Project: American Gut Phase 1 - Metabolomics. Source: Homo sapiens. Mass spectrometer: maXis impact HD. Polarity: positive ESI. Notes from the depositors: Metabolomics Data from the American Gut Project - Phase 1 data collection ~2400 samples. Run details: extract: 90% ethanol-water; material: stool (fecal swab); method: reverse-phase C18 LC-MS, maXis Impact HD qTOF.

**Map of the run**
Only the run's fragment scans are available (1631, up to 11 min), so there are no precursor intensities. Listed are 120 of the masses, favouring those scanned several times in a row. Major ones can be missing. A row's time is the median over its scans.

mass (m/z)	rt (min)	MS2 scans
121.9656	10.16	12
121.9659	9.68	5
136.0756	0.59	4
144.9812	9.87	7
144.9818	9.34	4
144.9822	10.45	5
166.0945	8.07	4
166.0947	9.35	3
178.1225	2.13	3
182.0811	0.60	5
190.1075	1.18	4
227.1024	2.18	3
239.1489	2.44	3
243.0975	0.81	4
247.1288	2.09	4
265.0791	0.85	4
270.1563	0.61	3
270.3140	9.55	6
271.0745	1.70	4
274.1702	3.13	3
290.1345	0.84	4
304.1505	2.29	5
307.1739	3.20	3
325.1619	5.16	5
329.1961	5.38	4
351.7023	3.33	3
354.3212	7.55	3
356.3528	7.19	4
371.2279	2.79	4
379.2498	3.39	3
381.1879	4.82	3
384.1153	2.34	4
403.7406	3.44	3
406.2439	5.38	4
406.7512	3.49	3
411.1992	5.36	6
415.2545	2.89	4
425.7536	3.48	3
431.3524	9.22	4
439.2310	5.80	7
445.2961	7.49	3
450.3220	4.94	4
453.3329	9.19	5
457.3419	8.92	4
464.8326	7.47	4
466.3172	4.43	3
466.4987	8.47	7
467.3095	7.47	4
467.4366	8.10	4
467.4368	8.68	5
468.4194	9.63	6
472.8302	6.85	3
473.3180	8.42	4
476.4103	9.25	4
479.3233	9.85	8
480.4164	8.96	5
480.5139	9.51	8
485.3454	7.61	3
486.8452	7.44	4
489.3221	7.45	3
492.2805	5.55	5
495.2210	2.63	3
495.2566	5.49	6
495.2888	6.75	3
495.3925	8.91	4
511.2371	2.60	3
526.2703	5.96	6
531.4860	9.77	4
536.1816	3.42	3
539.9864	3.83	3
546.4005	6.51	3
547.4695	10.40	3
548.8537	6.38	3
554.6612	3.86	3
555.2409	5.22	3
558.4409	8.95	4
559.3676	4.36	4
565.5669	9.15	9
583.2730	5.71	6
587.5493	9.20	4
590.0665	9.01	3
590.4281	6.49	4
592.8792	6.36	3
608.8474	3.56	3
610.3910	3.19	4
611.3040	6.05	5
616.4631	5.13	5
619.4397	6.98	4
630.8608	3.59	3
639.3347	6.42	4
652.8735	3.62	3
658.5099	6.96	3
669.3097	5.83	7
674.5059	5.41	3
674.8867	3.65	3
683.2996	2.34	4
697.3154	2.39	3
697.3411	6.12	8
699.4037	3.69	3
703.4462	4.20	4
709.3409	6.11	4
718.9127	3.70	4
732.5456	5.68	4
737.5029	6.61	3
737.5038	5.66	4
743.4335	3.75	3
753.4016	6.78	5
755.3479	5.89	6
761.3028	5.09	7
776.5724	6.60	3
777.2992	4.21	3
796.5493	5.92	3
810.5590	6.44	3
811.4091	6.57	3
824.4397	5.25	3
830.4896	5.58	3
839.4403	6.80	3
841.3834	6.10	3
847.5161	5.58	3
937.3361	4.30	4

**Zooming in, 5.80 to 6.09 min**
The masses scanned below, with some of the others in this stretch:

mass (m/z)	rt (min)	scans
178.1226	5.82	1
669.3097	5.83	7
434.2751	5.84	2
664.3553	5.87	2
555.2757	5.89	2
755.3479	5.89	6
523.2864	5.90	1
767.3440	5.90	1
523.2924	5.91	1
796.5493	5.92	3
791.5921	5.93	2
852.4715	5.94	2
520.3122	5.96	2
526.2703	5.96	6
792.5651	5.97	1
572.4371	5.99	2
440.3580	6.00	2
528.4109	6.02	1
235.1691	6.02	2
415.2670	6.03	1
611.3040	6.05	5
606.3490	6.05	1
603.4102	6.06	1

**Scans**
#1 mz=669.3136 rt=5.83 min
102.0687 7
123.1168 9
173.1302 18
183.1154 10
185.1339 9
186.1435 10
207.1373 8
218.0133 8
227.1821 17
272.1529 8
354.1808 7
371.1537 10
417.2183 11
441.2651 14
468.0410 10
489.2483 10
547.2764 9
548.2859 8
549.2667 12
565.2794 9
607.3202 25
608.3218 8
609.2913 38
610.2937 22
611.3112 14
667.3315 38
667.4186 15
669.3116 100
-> Ion formula probably C31H50NaO14+. This scan alone may not settle the call.

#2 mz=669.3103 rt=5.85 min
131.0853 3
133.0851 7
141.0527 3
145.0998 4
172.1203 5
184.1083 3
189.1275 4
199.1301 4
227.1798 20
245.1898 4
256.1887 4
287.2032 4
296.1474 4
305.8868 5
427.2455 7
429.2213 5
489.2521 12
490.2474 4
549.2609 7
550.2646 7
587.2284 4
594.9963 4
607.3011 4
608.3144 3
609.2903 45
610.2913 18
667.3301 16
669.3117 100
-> Ion formula probably C31H50NaO14+. This scan alone may not settle the call.
Fragment ions:
  131.0853 C10H11+
  133.0851 C6H13O3+
  141.0527 C5H10NaO3+
  189.1275 C13H17O+
  199.1301 C9H20NaO3+
  227.1798 C17H23+
  245.1898 C17H25O+
  427.2455 C24H36NaO5+
  429.2213 C23H34NaO6+
  489.2521 C20H41O13+
  587.2284 C25H40NaO14+ (C6H10 lost)
  669.3117 precursor

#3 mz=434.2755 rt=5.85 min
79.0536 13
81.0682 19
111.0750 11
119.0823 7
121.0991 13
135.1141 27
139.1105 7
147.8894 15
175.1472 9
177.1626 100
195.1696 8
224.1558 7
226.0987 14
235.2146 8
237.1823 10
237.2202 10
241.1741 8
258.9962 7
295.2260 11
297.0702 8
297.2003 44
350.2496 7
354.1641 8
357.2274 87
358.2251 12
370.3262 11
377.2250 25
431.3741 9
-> Ion C21H40NO8+, likely [M+NH4]+ of C21H36O8; structure open.
Fragment ions:
  79.0536 C6H7+
  139.1105 C9H15O+
  175.1472 C13H19+
  177.1626 C13H21+
  226.0987 C15H14O2+•
  237.2202 C16H29O+
  295.2260 C18H31O3+
  357.2274 C19H33O6+ (C2H7NO2 lost)

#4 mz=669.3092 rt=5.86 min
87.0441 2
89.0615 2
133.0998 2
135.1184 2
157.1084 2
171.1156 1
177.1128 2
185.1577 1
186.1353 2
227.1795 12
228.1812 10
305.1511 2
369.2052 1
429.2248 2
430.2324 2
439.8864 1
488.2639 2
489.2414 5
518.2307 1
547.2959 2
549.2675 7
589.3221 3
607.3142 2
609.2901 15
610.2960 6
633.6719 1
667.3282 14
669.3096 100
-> Ion formula probably C31H50NaO14+.
Fragment ions:
  87.0441 C4H7O2+
  171.1156 C13H15+
  227.1795 C17H23+
  369.2052 C21H30NaO4+
  429.2248 C23H34NaO6+
  430.2324 C23H35NaO6+•
  547.2959 C23H47O14+
  589.3221 C29H49O12+ (C2HNaO2 lost)
  669.3096 precursor

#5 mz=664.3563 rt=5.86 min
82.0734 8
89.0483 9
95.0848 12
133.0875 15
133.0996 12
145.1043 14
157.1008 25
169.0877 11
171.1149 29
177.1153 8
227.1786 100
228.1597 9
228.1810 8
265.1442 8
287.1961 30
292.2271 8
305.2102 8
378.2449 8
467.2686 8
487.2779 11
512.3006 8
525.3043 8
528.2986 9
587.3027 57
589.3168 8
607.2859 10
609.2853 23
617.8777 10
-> Ion formula probably C31H54NO14+. This ion alone may not settle the call.
Fragment ions:
  95.0848 C7H11+
  157.1008 C12H13+
  169.0877 C12H11N+•
  227.1786 C17H23+
  228.1597 C12H22NO3+
  265.1442 C15H21O4+
  292.2271 C18H30NO2+
  305.2102 C19H29O3+
  487.2779 C24H41NO9+•
  512.3006 C30H42NO6+
  525.3043 C28H45O9+
  528.2986 C23H46NO12+
  587.3027 C29H47O12+ (C2H7NO2 lost)

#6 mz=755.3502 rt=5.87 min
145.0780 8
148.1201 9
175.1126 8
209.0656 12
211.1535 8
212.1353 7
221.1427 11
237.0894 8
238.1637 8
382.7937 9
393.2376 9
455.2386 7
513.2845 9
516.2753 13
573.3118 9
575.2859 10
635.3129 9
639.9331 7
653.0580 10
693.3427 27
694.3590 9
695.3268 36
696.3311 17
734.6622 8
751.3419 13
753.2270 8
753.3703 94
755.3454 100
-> Losses from the precursor: C2H4O2 to 695.3268, C6H12O6 to 575.2859.

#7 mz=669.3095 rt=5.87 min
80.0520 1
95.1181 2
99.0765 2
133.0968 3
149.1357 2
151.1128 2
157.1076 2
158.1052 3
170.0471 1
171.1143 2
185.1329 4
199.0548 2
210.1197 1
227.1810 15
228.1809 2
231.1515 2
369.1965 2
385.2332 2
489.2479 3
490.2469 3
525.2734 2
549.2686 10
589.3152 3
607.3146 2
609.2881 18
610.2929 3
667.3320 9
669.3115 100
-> Ion formula probably C31H50NaO14+. This scan alone may not settle the call.

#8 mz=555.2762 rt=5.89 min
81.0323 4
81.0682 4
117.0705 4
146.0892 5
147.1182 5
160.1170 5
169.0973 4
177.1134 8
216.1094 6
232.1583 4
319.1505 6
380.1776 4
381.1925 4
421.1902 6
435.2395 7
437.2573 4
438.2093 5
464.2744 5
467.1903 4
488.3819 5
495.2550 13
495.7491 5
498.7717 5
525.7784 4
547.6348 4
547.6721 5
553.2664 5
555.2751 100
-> Losses from the precursor: C2H4O2 to 495.2550. Small ions: 117.0705 C9H9+.

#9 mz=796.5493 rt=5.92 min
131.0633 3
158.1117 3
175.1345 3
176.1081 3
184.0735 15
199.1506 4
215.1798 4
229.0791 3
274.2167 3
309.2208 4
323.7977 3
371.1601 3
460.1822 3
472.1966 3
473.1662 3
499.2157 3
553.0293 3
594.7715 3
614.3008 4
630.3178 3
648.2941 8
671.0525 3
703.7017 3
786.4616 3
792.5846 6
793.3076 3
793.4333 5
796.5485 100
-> Ion formula probably C44H79NO9P+.

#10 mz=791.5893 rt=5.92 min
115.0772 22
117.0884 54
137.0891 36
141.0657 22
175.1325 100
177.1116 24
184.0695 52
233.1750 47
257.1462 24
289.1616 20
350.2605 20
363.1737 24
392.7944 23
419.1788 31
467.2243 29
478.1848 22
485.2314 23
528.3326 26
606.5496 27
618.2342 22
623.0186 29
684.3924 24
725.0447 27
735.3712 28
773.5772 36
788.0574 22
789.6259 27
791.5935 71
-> Tentatively the lipid PC 34:2;O (C42H80NO9P, [M+NH4]+).

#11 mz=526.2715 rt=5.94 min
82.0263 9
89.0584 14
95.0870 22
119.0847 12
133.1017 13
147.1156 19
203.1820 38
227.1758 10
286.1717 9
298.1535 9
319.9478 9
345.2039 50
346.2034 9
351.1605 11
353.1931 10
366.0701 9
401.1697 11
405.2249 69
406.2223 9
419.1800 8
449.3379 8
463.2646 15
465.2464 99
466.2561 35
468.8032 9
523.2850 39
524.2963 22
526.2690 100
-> Small ions: 133.1017 C10H13+, 119.0847 C9H11+.

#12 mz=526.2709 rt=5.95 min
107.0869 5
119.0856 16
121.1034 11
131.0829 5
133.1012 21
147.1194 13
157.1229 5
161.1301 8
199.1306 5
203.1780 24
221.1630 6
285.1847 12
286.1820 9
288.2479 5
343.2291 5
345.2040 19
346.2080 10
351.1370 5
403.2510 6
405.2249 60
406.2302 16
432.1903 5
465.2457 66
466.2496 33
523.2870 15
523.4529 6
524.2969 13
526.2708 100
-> Losses from the precursor: C6H12O6 to 346.2080. Small ions: 157.1229 C9H17O2+, 133.1012 C10H13+, 119.0856 C9H11+.

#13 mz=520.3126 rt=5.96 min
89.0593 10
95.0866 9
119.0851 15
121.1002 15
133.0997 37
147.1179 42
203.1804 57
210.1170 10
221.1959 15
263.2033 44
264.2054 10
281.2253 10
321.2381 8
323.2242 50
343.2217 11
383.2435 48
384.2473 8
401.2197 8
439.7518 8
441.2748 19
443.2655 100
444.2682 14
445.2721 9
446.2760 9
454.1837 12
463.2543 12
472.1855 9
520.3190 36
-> Ion formula C25H46NO10+; adduct and structure open. This scan alone may not settle the call.

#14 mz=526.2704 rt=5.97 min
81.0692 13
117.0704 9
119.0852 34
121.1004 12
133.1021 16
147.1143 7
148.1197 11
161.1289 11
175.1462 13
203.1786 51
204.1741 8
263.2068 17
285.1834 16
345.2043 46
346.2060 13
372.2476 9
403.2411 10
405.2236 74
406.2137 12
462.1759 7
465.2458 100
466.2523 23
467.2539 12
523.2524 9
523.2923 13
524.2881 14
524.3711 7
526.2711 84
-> Small ions: 121.1004 C9H13+, 119.0852 C9H11+, 117.0704 C9H9+, 81.0692 C6H9+.

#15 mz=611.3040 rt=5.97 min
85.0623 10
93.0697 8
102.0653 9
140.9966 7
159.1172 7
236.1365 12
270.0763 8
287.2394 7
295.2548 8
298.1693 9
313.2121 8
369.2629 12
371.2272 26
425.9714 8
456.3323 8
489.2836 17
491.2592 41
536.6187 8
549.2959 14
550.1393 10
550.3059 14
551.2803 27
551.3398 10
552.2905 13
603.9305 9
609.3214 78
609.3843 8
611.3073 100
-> Losses from the precursor: C2H4O2 to 551.2803. Small ions: 159.1172 C12H15+, 102.0653 C3H8N3O+, 93.0697 C7H9+.

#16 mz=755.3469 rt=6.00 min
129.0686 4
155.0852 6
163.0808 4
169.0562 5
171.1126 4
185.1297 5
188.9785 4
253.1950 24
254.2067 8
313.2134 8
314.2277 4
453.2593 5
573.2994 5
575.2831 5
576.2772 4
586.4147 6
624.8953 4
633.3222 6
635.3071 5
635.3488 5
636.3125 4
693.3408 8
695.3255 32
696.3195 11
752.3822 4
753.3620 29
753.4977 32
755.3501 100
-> Losses from the precursor: C2H4O2 to 695.3255, C6H12O6 to 575.2831. Small ions: 155.0852 C12H11+.

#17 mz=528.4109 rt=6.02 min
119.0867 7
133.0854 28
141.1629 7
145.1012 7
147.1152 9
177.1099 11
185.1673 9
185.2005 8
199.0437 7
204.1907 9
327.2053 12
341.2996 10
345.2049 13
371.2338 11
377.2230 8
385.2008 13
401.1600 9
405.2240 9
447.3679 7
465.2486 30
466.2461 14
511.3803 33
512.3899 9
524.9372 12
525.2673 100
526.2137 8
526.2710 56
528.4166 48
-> Ion formula probably C26H58NO9+. Much of the strong signal is not assigned to this ion.

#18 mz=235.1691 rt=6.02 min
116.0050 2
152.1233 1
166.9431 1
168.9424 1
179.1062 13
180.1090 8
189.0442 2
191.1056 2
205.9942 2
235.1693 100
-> Ion formula C15H23O2+; adduct and structure open.
Fragment ions:
  179.1062 C11H15O2+ (C4H8 lost)
  191.1056 C12H15O2+ (C3H8 lost)
  235.1693 precursor

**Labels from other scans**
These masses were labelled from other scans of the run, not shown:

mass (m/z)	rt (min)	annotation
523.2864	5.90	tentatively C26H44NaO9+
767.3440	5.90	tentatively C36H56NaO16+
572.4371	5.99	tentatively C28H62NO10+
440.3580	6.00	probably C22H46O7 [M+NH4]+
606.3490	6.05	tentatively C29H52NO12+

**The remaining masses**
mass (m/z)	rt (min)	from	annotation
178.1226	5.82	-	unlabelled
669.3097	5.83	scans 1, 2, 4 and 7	tentatively C31H50NaO14+
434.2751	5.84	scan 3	probably C21H36O8 [M+NH4]+
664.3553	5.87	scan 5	tentatively C31H54NO14+
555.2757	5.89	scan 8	unlabelled
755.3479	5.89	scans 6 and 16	unlabelled
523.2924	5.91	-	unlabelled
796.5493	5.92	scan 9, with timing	tentatively C44H79NO9P+, though it may just be [M+Na]+ of the molecule that gives 791.5921 (tentatively PC 34:2;O)
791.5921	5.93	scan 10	tentatively PC 34:2;O, C42H80NO9P [M+NH4]+
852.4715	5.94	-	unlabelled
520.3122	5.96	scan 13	probably C25H46NO10+
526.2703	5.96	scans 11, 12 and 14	unlabelled
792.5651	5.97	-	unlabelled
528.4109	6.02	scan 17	tentatively C26H58NO9+ (the spectrum may be mixed)
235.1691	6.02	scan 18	C15H23O2+
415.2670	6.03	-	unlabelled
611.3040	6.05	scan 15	unlabelled
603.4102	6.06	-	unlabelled